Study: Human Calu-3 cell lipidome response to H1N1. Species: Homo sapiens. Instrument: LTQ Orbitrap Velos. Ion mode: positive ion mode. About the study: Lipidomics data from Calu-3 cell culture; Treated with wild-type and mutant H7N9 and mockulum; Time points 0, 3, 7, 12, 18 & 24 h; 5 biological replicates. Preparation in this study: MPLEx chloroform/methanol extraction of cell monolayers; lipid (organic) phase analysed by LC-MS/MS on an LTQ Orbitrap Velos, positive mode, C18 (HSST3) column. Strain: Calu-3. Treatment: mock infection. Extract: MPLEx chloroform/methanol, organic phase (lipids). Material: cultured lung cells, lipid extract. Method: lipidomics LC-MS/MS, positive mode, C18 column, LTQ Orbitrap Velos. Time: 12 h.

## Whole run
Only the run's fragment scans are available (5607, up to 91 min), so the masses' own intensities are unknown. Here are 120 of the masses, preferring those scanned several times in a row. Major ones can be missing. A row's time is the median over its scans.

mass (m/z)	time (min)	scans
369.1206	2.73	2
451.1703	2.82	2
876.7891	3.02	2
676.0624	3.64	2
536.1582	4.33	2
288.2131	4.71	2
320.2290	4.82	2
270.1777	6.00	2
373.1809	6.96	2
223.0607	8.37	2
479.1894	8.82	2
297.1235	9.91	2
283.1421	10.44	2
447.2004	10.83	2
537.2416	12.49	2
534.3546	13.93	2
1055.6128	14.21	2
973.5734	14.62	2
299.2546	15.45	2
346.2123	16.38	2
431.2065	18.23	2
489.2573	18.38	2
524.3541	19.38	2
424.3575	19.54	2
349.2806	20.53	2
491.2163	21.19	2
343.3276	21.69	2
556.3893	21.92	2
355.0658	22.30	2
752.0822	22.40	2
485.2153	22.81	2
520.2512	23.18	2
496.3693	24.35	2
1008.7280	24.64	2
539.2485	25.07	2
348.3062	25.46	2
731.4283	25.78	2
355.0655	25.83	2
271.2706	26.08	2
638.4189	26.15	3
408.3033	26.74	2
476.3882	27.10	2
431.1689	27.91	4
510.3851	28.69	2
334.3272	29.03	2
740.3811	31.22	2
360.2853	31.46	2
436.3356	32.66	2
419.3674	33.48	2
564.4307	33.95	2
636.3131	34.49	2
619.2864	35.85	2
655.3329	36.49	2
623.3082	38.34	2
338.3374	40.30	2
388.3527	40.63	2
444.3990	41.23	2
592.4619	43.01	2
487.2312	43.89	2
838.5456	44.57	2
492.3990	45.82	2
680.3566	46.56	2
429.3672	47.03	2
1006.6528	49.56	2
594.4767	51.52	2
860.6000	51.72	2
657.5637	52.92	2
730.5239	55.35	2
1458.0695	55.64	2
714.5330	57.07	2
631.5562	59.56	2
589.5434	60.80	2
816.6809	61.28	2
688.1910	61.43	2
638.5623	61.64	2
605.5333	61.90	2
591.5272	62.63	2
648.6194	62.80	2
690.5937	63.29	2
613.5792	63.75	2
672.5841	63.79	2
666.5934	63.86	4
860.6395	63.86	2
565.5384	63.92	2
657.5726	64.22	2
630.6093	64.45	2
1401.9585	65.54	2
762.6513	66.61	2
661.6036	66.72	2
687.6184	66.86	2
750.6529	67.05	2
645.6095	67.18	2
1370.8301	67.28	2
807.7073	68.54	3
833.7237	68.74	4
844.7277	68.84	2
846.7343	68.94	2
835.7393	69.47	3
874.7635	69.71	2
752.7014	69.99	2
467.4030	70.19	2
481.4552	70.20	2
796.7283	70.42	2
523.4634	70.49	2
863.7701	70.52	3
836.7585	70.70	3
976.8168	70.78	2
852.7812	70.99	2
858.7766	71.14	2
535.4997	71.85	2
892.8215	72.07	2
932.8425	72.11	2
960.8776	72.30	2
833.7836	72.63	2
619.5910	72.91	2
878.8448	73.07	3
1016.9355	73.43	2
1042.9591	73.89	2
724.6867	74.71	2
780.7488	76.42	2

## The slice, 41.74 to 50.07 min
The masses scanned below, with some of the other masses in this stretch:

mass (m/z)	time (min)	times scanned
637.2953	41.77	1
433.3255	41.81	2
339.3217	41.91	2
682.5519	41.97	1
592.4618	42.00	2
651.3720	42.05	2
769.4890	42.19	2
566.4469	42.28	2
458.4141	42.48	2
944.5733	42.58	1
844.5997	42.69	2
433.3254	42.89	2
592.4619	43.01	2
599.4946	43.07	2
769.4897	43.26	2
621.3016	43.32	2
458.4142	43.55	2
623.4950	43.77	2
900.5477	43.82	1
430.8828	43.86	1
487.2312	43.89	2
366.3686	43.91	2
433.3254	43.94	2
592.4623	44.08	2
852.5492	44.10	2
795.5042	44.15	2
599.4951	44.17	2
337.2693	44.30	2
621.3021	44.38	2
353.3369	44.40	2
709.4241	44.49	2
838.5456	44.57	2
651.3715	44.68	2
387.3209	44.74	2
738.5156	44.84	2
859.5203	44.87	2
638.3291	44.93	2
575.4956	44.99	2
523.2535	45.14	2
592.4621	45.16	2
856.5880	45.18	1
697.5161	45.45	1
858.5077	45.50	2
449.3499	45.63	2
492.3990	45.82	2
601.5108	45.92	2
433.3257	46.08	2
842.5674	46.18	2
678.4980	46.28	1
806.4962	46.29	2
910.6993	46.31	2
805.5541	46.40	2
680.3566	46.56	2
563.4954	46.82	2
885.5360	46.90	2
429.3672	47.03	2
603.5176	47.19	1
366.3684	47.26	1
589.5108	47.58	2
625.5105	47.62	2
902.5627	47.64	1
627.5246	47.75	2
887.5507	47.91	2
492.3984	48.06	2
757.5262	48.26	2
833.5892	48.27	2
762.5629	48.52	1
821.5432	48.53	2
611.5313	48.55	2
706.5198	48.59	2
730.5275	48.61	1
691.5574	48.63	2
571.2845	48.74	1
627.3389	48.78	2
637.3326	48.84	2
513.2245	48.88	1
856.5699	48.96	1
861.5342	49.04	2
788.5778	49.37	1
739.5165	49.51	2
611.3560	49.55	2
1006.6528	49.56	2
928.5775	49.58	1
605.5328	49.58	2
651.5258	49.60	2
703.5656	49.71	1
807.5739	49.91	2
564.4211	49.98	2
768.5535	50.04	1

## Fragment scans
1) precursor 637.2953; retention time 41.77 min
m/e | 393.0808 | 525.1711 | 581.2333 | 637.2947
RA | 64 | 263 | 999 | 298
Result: Mass differences fit C4H8 to 581.2333. Formula candidates: C34H46NaO10+, score 0.17.

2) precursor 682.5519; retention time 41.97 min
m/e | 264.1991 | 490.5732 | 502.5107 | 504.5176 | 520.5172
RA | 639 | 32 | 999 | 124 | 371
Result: Reads as inorganic or metal-containing ion. A better scan would help confirm this. Estimated probability 0.75.

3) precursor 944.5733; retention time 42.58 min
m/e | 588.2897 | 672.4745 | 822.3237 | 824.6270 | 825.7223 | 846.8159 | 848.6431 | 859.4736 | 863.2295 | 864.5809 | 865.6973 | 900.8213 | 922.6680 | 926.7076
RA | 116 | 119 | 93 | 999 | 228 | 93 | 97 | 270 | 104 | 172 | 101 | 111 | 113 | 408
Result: Best ion formula, uncertain: C52H82NO14+. A better scan would help confirm this. Much of the strong signal is not assigned to this ion.

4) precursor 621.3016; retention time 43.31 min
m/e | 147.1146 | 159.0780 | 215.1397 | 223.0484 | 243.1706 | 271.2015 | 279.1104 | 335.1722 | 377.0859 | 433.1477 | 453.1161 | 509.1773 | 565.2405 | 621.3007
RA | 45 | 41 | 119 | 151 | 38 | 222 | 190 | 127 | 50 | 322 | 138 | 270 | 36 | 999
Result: Mass differences fit C4H8 to 565.2405. Formula candidates: C31H45N2O11+, score 0.09.

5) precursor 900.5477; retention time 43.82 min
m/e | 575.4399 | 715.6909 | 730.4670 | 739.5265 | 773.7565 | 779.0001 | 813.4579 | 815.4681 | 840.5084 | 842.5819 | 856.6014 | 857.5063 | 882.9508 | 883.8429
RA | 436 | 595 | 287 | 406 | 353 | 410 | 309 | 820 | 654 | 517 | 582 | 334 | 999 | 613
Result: Best ion formula, uncertain: C50H78NO13+.

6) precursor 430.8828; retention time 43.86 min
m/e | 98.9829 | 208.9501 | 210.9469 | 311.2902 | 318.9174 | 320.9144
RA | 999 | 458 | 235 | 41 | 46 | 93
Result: Reads as inorganic or metal-containing ion. Estimated probability 0.80.

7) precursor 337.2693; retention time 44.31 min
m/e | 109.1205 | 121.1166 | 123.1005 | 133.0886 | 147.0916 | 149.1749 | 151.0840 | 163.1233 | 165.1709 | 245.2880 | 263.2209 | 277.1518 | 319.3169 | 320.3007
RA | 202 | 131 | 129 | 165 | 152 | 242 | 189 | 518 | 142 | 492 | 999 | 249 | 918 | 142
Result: Small ions: 163.1233 C10H15N2+.

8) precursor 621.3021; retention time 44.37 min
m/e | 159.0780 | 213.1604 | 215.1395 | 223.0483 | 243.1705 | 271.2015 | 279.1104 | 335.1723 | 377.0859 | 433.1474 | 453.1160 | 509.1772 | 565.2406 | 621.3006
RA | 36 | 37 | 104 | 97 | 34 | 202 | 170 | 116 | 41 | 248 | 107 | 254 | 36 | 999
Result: Mass differences fit C4H8 to 565.2406. Formula candidates: C31H45N2O11+, score 0.12.

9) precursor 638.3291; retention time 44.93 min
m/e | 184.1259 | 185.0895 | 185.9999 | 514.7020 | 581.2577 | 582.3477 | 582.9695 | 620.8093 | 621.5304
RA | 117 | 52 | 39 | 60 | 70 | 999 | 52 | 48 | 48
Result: Formula candidates: C29H53NO12P+, score 0.24.

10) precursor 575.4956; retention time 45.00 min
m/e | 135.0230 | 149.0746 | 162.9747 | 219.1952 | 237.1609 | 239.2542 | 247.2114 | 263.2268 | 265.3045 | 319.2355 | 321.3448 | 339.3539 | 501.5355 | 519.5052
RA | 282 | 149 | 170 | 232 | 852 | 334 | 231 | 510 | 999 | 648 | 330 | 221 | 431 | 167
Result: Unassigned.

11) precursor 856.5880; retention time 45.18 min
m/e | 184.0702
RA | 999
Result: Best ion formula, uncertain: C50H83NO8P+. A better scan would help confirm this.

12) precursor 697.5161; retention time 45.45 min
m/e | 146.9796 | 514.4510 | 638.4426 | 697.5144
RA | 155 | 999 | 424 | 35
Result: Mass differences fit C3H9N to 638.4426. Formula candidates: C42H69N2O6+, score 0.23.

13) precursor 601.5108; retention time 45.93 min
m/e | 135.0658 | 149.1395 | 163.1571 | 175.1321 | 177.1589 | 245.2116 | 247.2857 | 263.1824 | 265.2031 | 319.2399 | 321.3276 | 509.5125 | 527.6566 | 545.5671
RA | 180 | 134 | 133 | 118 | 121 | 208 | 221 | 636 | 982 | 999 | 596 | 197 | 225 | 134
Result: Small ions: 149.1395 C5H17N4O+.

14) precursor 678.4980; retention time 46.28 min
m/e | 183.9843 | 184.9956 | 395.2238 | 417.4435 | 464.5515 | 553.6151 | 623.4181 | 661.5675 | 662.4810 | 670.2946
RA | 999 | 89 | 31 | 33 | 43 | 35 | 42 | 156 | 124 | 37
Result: Formula candidates: C36H72NO8S+, score 0.12.

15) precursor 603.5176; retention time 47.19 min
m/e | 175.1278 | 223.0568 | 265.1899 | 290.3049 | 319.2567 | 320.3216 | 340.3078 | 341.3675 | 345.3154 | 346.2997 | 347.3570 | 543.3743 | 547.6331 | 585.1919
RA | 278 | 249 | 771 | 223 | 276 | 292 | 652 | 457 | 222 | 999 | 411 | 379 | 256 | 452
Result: Unknown.

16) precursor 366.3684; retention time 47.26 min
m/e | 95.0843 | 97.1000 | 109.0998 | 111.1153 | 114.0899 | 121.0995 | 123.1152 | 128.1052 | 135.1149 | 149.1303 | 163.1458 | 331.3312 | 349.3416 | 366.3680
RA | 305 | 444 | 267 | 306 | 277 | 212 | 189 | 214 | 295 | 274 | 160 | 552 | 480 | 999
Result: Mass differences fit NH3 to 349.3416, H2O + NH3 to 331.3312.

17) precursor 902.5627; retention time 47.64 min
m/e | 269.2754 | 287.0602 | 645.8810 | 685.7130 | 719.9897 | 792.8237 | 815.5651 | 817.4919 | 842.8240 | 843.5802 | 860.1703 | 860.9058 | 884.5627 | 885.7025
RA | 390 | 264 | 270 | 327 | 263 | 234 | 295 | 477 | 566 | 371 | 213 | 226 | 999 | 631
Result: Best ion formula, uncertain: C50H80NO13+.

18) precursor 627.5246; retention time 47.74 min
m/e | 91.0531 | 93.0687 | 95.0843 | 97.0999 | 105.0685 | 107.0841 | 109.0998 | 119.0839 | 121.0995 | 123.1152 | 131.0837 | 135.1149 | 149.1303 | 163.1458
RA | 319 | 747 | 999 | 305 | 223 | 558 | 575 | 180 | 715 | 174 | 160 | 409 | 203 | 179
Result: Best ion formula, uncertain: C41H69O4+. What was isolated is the M+2 isotope of that ion.

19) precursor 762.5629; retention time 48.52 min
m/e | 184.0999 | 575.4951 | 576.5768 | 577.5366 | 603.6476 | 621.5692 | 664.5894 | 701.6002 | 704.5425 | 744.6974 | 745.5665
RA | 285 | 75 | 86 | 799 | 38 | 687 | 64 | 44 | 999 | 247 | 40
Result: Best ion formula, uncertain: C41H81NO9P+. A better scan would help confirm this.

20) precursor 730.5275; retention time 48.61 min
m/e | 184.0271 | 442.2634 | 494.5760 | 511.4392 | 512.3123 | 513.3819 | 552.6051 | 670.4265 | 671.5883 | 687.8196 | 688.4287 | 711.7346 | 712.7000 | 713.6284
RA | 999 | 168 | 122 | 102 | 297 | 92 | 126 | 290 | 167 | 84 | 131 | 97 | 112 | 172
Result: Best ion formula, uncertain: C44H68N5O4+. Estimated probability 0.56.
Peak assignments: 512.3123 C32H40N4O2+•; 511.4392 C32H55N4O+; 442.2634 C29H34N2O2+•
Candidates for C44H67N5O4 [M+H]+, with the chance of each: Ibrexafungerp, CC(C)C(C)C1(C)CCC2(C)C3CCC4C5(COCC4(C)C(OCC(C)(N)C(C)(C)C)C(n4ncnc4-c4ccncc4)C5)C3=CCC2(C)C1C(=O)O: 0.47; other: 0.53

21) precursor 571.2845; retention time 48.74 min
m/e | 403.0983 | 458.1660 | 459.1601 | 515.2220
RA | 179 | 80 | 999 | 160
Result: Mass differences fit C4H8 to 515.2220. Formula candidates: C27H43N2O11+, score 0.08.

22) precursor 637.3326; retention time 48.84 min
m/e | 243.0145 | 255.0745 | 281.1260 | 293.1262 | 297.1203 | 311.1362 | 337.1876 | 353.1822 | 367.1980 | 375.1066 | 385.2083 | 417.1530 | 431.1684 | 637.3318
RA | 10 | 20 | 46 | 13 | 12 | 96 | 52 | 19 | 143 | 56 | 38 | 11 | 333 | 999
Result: Formula candidates: C32H49N2O11+, score 0.11.

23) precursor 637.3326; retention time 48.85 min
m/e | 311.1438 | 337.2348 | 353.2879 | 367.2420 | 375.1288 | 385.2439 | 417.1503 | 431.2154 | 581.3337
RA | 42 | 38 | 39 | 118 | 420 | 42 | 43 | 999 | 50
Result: Formula candidates: C32H49N2O11+, score 0.11.

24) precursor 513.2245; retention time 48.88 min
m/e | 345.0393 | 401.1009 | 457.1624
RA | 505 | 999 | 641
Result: Best ion formula, uncertain: C30H34NaO6+. Estimated probability 0.53.
Peak assignments: 457.1624 C26H26NaO6+ loss of C4H8; 401.1009 C22H18NaO6+ loss of C8H16

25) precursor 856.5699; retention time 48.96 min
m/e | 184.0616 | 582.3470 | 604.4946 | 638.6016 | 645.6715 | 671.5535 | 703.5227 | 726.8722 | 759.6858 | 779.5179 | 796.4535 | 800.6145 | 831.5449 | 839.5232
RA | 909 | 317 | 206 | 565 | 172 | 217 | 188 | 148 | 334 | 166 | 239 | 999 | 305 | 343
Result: Best ion formula, uncertain: C46H83NO11P+.

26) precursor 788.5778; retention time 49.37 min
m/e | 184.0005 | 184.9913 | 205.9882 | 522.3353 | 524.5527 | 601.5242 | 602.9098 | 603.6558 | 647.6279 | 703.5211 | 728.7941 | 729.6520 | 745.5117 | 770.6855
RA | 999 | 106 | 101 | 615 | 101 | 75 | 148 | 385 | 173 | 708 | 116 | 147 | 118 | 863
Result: Best ion formula, uncertain: C43H83NO9P+. A better scan would help confirm this.

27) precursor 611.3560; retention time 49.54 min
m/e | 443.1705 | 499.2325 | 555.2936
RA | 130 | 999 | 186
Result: Mass differences fit C4H8 to 555.2936. Formula candidates: C36H51O8+, score 0.12.

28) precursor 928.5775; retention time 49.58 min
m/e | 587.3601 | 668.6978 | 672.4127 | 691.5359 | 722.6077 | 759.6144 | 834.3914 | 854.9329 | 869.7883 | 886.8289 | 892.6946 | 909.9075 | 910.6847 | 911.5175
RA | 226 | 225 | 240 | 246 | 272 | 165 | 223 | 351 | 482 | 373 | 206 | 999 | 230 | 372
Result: Best ion formula, uncertain: C52H82NO13+. A better scan would help confirm this. Much of the strong signal is not assigned to this ion.

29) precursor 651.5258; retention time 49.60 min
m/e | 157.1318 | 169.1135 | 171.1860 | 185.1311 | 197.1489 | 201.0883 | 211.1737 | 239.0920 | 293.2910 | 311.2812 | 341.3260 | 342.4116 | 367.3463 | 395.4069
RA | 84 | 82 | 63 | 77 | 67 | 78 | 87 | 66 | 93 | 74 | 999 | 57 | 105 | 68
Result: Small ions: 171.1860 C10H23N2+.

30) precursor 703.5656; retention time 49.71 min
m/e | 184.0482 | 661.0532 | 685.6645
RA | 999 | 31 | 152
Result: Best ion formula, uncertain: C39H78N2O6P+. What was isolated is the M+2 isotope of that ion.

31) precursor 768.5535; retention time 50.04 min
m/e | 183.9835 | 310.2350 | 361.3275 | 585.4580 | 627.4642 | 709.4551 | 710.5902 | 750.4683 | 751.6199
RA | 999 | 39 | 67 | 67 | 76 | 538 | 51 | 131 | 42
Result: Best ion formula, uncertain: C43H79NO8P+. Much of the strong signal is not assigned to this ion.

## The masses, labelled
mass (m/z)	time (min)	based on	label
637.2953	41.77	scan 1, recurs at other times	unlabelled (perhaps background, or a peak's tail)
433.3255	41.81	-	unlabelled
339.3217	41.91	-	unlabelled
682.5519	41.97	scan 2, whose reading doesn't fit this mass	unlabelled
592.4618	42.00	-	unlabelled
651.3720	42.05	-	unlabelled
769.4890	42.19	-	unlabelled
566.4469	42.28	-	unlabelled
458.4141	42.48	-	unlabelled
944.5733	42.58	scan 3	tentatively C52H82NO14+ (the spectrum may be mixed)
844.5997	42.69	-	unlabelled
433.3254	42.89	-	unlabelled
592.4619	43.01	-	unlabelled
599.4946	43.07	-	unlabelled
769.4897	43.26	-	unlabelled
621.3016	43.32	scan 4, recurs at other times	unlabelled (perhaps background, or a peak's tail)
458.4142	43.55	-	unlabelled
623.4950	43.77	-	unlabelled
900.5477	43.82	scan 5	tentatively C50H78NO13+
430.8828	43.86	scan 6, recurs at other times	probably an inorganic or metal-containing ion (perhaps background, or a peak's tail)
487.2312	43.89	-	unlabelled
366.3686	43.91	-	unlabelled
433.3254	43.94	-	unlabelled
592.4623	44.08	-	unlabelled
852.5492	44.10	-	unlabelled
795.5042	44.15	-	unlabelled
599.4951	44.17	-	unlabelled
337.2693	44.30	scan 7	unlabelled
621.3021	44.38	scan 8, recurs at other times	unlabelled (perhaps background, or a peak's tail)
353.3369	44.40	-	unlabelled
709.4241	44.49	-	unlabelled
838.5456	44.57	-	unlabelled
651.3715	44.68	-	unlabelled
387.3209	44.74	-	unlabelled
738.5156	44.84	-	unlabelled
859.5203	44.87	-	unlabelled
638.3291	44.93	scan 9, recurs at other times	unlabelled (perhaps background, or a peak's tail)
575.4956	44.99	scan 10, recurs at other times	unlabelled (perhaps background, or a peak's tail)
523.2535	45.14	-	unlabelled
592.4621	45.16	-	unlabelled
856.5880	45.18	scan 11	tentatively C50H83NO8P+
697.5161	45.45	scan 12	unlabelled
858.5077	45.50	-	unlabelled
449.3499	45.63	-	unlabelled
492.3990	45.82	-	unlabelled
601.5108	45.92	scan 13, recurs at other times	unlabelled (perhaps background, or a peak's tail)
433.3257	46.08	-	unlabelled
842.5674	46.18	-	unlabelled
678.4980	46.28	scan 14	unlabelled
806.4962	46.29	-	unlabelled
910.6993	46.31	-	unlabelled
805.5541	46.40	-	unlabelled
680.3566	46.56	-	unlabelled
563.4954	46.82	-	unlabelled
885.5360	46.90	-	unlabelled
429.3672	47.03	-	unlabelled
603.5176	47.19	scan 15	unlabelled
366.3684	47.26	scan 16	unlabelled
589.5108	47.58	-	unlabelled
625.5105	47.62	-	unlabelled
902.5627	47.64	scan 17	tentatively C50H80NO13+
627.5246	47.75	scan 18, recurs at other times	perhaps an isotope peak of C41H69O4+ (perhaps background, or a peak's tail)
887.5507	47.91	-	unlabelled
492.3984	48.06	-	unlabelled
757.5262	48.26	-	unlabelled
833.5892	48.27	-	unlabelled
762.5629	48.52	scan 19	tentatively C41H81NO9P+
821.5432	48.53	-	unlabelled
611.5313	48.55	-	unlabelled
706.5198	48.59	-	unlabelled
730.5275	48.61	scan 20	tentatively C44H68N5O4+
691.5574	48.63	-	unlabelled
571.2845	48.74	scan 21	unlabelled
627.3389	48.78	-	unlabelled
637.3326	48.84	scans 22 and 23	unlabelled
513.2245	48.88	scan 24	tentatively C30H34NaO6+
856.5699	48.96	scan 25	tentatively C46H83NO11P+
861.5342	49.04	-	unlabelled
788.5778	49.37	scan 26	tentatively C43H83NO9P+
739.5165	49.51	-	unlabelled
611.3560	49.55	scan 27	unlabelled
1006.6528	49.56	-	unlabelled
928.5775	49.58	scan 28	tentatively C52H82NO13+ (the spectrum may be mixed)
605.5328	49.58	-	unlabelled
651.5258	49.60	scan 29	unlabelled
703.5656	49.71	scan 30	perhaps an isotope peak of C39H78N2O6P+
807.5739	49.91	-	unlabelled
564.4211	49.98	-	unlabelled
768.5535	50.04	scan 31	tentatively C43H79NO8P+ (the spectrum may be mixed)